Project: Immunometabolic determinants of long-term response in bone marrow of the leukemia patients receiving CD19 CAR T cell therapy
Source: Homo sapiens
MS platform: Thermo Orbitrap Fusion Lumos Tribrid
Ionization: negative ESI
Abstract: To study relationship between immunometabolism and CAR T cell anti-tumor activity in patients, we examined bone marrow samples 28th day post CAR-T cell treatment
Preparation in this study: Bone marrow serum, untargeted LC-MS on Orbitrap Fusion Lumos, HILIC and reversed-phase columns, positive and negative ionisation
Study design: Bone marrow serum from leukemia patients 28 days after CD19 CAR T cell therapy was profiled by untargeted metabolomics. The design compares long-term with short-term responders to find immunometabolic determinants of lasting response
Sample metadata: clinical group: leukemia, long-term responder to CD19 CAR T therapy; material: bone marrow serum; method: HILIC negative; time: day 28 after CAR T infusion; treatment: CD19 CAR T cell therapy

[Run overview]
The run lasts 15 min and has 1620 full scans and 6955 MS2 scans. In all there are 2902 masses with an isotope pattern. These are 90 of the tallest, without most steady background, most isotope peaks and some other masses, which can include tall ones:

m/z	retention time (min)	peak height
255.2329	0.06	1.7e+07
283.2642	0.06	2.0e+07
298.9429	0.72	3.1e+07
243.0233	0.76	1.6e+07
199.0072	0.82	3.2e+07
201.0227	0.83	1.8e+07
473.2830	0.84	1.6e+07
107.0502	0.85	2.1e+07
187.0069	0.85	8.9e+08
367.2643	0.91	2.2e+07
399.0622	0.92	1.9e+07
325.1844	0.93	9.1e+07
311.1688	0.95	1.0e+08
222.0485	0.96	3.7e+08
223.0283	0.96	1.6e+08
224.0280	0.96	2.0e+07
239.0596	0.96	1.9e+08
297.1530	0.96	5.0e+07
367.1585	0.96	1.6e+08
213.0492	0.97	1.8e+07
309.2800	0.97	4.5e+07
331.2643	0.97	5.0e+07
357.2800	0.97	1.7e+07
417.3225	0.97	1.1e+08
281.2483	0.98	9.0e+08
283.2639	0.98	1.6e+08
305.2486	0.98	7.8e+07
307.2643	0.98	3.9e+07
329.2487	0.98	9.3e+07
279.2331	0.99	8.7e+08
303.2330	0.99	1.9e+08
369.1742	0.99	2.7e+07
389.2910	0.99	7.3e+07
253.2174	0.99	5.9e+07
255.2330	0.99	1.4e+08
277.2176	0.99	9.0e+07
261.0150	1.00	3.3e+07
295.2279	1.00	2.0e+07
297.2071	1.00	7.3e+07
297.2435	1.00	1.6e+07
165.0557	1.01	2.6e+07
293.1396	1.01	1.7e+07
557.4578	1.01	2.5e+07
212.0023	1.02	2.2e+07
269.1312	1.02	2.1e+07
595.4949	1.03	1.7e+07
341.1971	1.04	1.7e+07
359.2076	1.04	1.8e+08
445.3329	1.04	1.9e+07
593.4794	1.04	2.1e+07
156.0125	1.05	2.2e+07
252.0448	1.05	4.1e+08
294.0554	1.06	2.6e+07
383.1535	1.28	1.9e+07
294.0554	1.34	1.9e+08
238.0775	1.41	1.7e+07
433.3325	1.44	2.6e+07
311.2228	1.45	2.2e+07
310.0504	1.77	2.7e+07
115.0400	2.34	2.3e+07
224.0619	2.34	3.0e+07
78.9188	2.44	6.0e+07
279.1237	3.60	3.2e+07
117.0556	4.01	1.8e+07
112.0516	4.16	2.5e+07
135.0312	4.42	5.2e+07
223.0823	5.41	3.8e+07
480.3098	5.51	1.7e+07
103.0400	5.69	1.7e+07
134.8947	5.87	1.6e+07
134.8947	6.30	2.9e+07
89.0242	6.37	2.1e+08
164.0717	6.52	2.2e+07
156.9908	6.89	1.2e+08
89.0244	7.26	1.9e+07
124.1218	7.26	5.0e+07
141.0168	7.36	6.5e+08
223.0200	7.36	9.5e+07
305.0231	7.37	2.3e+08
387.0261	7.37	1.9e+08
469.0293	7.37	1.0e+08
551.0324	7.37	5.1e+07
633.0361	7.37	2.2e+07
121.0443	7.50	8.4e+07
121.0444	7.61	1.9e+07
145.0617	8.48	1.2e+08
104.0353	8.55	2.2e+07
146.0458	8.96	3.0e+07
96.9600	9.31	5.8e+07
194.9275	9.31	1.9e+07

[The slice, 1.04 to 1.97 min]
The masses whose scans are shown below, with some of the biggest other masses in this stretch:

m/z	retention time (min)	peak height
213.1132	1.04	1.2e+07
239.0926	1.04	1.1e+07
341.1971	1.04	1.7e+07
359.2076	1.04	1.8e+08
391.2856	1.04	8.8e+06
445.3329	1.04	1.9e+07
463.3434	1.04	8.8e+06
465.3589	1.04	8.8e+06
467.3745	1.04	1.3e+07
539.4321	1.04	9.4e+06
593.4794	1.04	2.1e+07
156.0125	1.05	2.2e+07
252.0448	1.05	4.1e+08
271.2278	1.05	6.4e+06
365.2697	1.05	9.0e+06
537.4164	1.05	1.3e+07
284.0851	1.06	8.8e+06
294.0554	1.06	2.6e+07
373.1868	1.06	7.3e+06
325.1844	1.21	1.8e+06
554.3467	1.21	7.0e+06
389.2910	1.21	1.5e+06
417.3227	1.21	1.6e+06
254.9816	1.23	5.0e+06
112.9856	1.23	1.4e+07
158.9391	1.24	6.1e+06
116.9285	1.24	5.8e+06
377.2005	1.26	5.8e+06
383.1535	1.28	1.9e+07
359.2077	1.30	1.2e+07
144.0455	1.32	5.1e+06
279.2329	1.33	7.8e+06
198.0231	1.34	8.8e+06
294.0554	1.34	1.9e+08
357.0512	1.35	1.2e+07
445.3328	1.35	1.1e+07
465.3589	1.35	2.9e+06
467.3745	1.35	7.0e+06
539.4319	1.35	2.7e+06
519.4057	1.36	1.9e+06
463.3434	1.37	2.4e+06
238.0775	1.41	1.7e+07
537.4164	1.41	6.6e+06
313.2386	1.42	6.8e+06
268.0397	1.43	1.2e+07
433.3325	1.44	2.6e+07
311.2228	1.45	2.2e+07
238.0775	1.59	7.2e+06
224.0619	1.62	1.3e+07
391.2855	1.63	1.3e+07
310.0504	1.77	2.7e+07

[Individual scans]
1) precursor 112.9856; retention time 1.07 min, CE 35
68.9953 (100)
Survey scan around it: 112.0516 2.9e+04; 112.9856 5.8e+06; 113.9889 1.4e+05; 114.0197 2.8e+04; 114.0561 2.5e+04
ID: [M-H]- of C2HF3O2; a weak lead is Trifluoroacetic acid, O=C(O)C(F)(F)F or something close to it.
Annotated peaks:
  68.9953 CF3- loss of CO2
Candidates for C2HF3O2 [M-H]-, with the chance of each:
  49% Trifluoroacetic acid, O=C(O)C(F)(F)F
  51% something else

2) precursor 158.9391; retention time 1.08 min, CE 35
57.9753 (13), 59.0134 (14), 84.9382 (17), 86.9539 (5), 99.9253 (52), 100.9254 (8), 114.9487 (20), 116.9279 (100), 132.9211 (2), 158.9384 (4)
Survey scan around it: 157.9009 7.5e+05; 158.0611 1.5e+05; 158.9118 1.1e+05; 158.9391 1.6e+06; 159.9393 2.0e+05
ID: Likely inorganic or metal-containing ion.

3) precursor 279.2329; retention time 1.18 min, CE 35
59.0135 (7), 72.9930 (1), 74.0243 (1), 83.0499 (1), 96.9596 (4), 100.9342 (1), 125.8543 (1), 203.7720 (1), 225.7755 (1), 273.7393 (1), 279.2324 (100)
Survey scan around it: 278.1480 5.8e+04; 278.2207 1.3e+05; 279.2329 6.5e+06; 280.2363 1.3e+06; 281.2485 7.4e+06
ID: A weak lead: FA 18:2, C18H32O2, [M-H]-. A better scan would help confirm this.
Annotated peaks:
  279.2324 C18H31O2- (precursor)
  83.0499 C5H7O- loss of C13H24O
  59.0135 C2H3O2-

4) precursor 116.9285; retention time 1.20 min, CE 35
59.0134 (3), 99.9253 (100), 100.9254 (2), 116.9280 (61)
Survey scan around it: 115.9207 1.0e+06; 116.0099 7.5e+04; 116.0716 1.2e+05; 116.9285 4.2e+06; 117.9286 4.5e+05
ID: Likely inorganic or metal-containing ion. A better scan would help confirm this.

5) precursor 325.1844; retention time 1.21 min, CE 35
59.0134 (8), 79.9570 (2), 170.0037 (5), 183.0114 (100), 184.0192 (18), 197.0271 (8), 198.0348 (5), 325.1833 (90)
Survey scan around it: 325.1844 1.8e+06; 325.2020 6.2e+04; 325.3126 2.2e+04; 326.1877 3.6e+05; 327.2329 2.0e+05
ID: [M-H]- of C18H30O3S; a weak lead is 4-dodecan-6-ylbenzenesulfonic acid, CCCCCCC(CCCCC)c1ccc(S(=O)(=O)O)cc1 or something close to it.
Annotated peaks:
  325.1833 C18H29O3S- (precursor)
  197.0271 C9H9O3S- loss of C9H20
  184.0192 C8H8O3S-•
  183.0114 C8H7O3S- loss of C10H22
  59.0134 C2H3O2-

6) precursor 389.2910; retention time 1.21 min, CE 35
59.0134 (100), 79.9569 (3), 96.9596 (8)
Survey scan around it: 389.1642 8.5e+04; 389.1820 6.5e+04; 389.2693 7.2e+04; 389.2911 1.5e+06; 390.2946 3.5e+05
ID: C21H41O6-; most likely C21H42O6 as [M-H]-. No structure assigned.
Annotated peaks:
  59.0134 C2H3O2-

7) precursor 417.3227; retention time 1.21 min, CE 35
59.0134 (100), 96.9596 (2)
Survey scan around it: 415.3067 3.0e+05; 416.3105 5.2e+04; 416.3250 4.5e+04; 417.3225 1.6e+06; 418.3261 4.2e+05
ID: Ion formula probably C23H45O6-.
Annotated peaks:
  59.0134 C2H3O2-

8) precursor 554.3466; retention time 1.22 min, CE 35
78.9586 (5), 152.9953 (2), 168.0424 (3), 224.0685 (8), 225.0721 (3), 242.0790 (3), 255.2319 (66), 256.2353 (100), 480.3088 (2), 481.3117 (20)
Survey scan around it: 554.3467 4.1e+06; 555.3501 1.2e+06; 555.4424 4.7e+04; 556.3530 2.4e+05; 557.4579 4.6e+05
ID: Composition C26H53NO9P-; not identified further. Much of the strong signal is not assigned to this ion.

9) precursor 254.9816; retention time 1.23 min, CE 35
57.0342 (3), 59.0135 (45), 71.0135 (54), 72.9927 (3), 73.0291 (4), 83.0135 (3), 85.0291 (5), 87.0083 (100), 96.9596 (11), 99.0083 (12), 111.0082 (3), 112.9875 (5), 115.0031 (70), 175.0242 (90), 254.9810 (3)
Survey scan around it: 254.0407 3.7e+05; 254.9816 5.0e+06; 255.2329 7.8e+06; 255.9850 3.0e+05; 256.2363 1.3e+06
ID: C6H7O9S-; most likely C6H8O9S as [M-H]-. No structure assigned.
Annotated peaks:
  254.9810 C6H7O9S- (precursor)
  175.0242 C6H7O6- loss of SO3
  115.0031 C4H3O4- loss of C2H4O5S
  112.9875 C4HO4- loss of C2H6O5S
  99.0083 C4H3O3- loss of C2H4O6S
  96.9596 HO4S- loss of C6H6O5
  87.0083 C3H3O3- loss of C3H4O6S
  85.0291 C4H5O2- loss of C2H2O7S
  71.0135 C3H3O2- loss of C3H4O7S
  59.0135 C2H3O2- loss of C4H4O7S
Candidates for C6H8O9S [M-H]-, with the chance of each:
  9% Ascorbic acid 3-sulfate, O=C1OC(C(O)CO)C(OS(=O)(=O)O)=C1O
  9% ascorbic acid 2-sulfate, O=C1OC(C(O)CO)C(O)=C1OS(=O)(=O)O
  82% something else

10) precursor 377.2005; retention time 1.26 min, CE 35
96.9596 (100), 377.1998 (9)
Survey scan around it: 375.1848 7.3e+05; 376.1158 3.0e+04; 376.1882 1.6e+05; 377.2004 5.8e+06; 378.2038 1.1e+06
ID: C18H33O6S-; most likely C18H34O6S as [M-H]-. No structure assigned.
Annotated peaks:
  377.1998 C18H33O6S- (precursor)
  96.9596 HO4S-
Candidates for C18H34O6S [M-H]-, with the chance of each:
  11% 12-sulfooxyoctadec-9-enoic acid, CCCCCCC(CC=CCCCCCCCC(=O)O)OS(=O)(=O)O
  10% CCCCCC=CCC(CCCCCCCCC(=O)O)OS(=O)(=O)O (in silico)
  3% sulfo (Z,12R)-12-hydroxyoctadec-9-enoate, CCCCCCC(O)CC=CCCCCCCCC(=O)OS(=O)(=O)O
  76% something else

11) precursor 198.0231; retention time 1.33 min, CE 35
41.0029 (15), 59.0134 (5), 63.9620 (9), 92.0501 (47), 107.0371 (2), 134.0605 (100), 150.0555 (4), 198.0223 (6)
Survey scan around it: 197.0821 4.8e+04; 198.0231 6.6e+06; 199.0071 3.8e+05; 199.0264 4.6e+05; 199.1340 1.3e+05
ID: Composition C8H8NO3S-; not identified further. Likely class: Benzene and substituted derivatives.
Annotated peaks:
  198.0223 C8H8NO3S- (precursor)
  134.0605 C8H8NO- loss of O2S
  92.0501 C6H6N- loss of C2H2O3S
  59.0134 C2H3O2- loss of C6H5NOS
  41.0029 C2HO- loss of C6H7NO2S

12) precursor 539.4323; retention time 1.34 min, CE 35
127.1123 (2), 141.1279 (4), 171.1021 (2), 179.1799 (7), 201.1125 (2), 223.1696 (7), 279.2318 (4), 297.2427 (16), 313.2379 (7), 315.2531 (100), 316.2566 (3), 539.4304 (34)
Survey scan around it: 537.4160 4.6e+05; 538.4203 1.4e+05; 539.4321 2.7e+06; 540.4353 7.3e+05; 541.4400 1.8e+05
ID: C32H59O6-; most likely C32H60O6 as [M-H]-. No structure assigned.
Annotated peaks:
  539.4304 C32H59O6- (precursor)
  315.2531 C18H35O4-
  313.2379 C18H33O4-
  297.2427 C18H33O3-
  223.1696 C14H23O2-
  179.1799 C13H23-
  141.1279 C9H17O-

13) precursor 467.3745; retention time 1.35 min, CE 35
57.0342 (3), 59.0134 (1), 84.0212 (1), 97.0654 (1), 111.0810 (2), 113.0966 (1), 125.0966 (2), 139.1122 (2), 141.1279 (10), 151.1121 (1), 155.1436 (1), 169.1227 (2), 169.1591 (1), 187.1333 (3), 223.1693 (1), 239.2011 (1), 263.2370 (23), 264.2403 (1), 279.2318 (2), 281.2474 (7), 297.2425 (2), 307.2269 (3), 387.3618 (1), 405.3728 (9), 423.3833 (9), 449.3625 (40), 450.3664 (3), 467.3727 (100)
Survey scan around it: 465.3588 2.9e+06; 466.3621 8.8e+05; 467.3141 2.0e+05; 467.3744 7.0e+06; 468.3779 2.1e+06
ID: C28H51O5-; most likely C28H52O5 as [M-H]-. No structure assigned.
Annotated peaks:
  467.3727 C28H51O5- (precursor)
  449.3625 C28H49O4- loss of H2O
  423.3833 C27H51O3- loss of CO2
  405.3728 C27H49O2- loss of CH2O3
  307.2269 C19H31O3- loss of C9H20O2
  297.2425 C18H33O3- loss of C10H18O2
  281.2474 C18H33O2- loss of C10H18O3
  279.2318 C18H31O2- loss of C10H20O3
  263.2370 C18H31O-
  187.1333 C10H19O3-
  169.1227 C10H17O2-
  141.1279 C9H17O-
  57.0342 C3H5O-

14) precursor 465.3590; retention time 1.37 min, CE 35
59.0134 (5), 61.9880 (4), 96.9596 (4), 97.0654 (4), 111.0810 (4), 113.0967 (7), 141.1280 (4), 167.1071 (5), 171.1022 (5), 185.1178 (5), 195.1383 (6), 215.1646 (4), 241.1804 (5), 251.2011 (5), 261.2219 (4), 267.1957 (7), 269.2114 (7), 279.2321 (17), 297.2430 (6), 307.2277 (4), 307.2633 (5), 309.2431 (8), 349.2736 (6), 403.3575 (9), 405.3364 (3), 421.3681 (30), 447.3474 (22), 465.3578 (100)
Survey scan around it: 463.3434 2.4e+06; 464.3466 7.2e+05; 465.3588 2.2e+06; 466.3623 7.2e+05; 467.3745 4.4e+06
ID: Composition C28H49O5-; not identified further.
Annotated peaks:
  465.3578 C28H49O5- (precursor)
  405.3364 C26H45O3- loss of C2H4O2
  349.2736 C22H37O3- loss of C6H12O2
  307.2633 C20H35O2- loss of C8H14O3
  297.2430 C18H33O3- loss of C10H16O2
  279.2321 C18H31O2- loss of C10H18O3
  269.2114 C16H29O3- loss of C12H20O2
  267.1957 C16H27O3- loss of C12H22O2
  261.2219 C18H29O-
  251.2011 C16H27O2-
  241.1804 C14H25O3-
  215.1646 C12H23O3-
  195.1383 C12H19O2-
  185.1178 C10H17O3-
  171.1022 C9H15O3-
  167.1071 C10H15O2-
  141.1280 C9H17O-
  113.0967 C7H13O-
  111.0810 C7H11O-
  97.0654 C6H9O-
  59.0134 C2H3O2-

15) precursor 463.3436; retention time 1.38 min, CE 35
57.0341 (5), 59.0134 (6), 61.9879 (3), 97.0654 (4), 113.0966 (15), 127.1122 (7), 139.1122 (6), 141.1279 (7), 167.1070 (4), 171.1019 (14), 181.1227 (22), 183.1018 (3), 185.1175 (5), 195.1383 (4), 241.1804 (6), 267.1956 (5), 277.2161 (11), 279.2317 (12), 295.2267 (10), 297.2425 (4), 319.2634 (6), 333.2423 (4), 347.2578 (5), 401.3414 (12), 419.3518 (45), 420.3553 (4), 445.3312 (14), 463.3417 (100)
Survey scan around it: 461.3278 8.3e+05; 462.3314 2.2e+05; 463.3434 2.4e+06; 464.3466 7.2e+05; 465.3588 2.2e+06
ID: C28H47O5-; most likely C28H48O5 as [M-H]-. No structure assigned.
Annotated peaks:
  463.3417 C28H47O5- (precursor)
  445.3312 C28H45O4- loss of H2O
  419.3518 C27H47O3- loss of CO2
  401.3414 C27H45O2- loss of CH2O3
  347.2578 C22H35O3- loss of C6H12O2
  333.2423 C21H33O3- loss of C7H14O2
  319.2634 C21H35O2- loss of C7H12O3
  297.2425 C18H33O3- loss of C10H14O2
  295.2267 C18H31O3- loss of C10H16O2
  279.2317 C18H31O2- loss of C10H16O3
  277.2161 C18H29O2- loss of C10H18O3
  267.1956 C16H27O3- loss of C12H20O2
  241.1804 C14H25O3-
  195.1383 C12H19O2-
  185.1175 C10H17O3-
  183.1018 C10H15O3-
  181.1227 C11H17O2-
  171.1019 C9H15O3-
  167.1070 C10H15O2-
  141.1279 C9H17O-
  139.1122 C9H15O-
  127.1122 C8H15O-
  113.0966 C7H13O-
  97.0654 C6H9O-
  59.0134 C2H3O2-
  57.0341 C3H5O-

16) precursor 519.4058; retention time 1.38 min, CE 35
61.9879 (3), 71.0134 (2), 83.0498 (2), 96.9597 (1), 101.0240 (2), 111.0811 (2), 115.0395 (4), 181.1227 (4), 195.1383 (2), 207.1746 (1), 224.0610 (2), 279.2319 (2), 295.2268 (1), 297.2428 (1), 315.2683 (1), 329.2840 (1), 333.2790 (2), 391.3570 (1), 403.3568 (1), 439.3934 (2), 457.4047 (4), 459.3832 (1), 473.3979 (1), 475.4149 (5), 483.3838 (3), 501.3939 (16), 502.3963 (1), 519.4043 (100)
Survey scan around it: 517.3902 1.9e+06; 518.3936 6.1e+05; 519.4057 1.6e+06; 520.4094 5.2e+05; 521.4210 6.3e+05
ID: Composition C32H55O5-; not identified further.
Annotated peaks:
  519.4043 C32H55O5- (precursor)
  501.3939 C32H53O4- loss of H2O
  473.3979 C31H53O3- loss of CH2O2
  459.3832 C30H51O3- loss of C2H4O2
  439.3934 C31H51O- loss of CH4O4
  403.3568 C27H47O2- loss of C5H8O3
  391.3570 C26H47O2- loss of C6H8O3
  333.2790 C22H37O2- loss of C10H18O3
  329.2840 C23H37O- loss of C9H18O4
  315.2683 C22H35O-
  297.2428 C18H33O3-
  295.2268 C18H31O3-
  279.2319 C18H31O2-
  207.1746 C14H23O-
  195.1383 C12H19O2-
  181.1227 C11H17O2-
  115.0395 C5H7O3-
  111.0811 C7H11O-
  101.0240 C4H5O3-
  83.0498 C5H7O-
  71.0134 C3H3O2-

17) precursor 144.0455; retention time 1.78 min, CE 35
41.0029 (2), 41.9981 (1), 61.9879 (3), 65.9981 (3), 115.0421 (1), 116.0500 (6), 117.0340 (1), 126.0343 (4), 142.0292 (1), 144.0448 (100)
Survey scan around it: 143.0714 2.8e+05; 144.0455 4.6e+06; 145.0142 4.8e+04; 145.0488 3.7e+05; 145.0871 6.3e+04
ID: Composition C9H6NO-; not identified further.
Annotated peaks:
  144.0448 C9H6NO- (precursor)
  117.0340 C8H5O- loss of HCN
  116.0500 C8H6N- loss of CO
  115.0421 C8H5N-•
  65.9981 C3NO- loss of C6H6
  41.9981 CNO- loss of C8H6
  41.0029 C2HO- loss of C7H5N

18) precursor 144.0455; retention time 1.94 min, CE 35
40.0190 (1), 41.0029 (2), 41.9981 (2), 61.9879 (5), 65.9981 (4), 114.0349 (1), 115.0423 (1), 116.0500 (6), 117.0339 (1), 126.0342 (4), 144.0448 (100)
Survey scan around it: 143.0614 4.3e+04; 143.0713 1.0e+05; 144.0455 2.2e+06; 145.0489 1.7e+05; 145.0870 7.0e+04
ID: Composition C9H6NO-; not identified further.
Annotated peaks:
  144.0448 C9H6NO- (precursor)
  117.0339 C8H5O- loss of HCN
  116.0500 C8H6N- loss of CO
  115.0423 C8H5N-•
  65.9981 C3NO- loss of C6H6
  41.9981 CNO- loss of C8H6
  41.0029 C2HO- loss of C7H5N
  40.0190 C2H2N- loss of C7H4O

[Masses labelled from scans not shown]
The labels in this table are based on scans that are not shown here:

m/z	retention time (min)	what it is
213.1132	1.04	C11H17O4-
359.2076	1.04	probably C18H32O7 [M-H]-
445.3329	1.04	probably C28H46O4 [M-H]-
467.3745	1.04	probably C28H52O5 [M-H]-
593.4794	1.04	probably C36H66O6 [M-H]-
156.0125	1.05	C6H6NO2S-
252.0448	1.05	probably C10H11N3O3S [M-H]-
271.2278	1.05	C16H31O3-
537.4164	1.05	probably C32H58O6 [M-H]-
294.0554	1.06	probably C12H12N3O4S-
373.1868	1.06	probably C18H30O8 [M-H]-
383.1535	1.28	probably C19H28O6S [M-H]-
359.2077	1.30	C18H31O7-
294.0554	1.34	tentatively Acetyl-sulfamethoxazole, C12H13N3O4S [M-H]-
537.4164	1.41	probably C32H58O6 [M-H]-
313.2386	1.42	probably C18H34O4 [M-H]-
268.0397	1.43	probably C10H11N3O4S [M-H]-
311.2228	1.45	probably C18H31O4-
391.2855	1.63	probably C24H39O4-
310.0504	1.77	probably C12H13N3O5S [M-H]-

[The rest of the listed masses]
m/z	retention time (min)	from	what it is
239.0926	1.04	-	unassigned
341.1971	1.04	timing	probably [M-H-H2O]- of the molecule that gives 359.2076 (C18H32O7)
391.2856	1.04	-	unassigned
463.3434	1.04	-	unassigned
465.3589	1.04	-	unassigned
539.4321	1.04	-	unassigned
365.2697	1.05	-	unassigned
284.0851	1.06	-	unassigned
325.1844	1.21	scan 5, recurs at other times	tentatively 4-dodecan-6-ylbenzenesulfonic acid or an isomer, C18H30O3S [M-H]-, usually a lab contaminant (perhaps background, or a peak's tail)
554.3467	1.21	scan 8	probably C26H53NO9P- (the spectrum may be mixed)
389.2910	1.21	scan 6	probably C21H42O6 [M-H]-
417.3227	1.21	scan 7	tentatively C23H45O6-
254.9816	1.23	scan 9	probably C6H8O9S [M-H]-
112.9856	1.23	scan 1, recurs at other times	tentatively Trifluoroacetic acid or an isomer, C2HF3O2 [M-H]-, usually a lab contaminant (perhaps background, or a peak's tail)
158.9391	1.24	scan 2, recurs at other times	probably an inorganic or metal-containing ion (perhaps background, or a peak's tail)
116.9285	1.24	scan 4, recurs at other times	probably an inorganic or metal-containing ion (perhaps background, or a peak's tail)
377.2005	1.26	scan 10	probably C18H34O6S [M-H]-
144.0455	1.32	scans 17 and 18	C9H6NO-
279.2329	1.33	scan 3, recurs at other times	tentatively FA 18:2, C18H32O2 [M-H]- (perhaps background, or a peak's tail)
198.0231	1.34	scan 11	C8H8NO3S-
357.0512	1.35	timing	probably [M+NO3]- of the molecule that gives 294.0554 (tentatively Acetyl-sulfamethoxazole)
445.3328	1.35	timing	probably [M-H-H2O]- of the molecule that gives 463.3434 (C28H48O5)
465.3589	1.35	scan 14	C28H49O5-
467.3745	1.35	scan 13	probably C28H52O5 [M-H]-
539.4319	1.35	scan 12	probably C32H60O6 [M-H]-
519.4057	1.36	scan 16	C32H55O5-
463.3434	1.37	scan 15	probably C28H48O5 [M-H]-
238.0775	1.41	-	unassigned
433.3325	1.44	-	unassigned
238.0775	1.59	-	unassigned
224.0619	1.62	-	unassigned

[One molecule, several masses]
- At 1.04 min, 2 masses probably come from one molecule, C18H32O7: 359.2076 [M-H]- and 341.1971 [M-H-H2O]-.
- At 1.34 min, 2 masses probably come from one molecule, tentatively Acetyl-sulfamethoxazole (C12H13N3O4S): 294.0554 [M-H]- and 357.0512 [M+NO3]-.
- At 1.37 min, 2 masses probably come from one molecule, C28H48O5: 463.3434 [M-H]- and 445.3328 [M-H-H2O]-.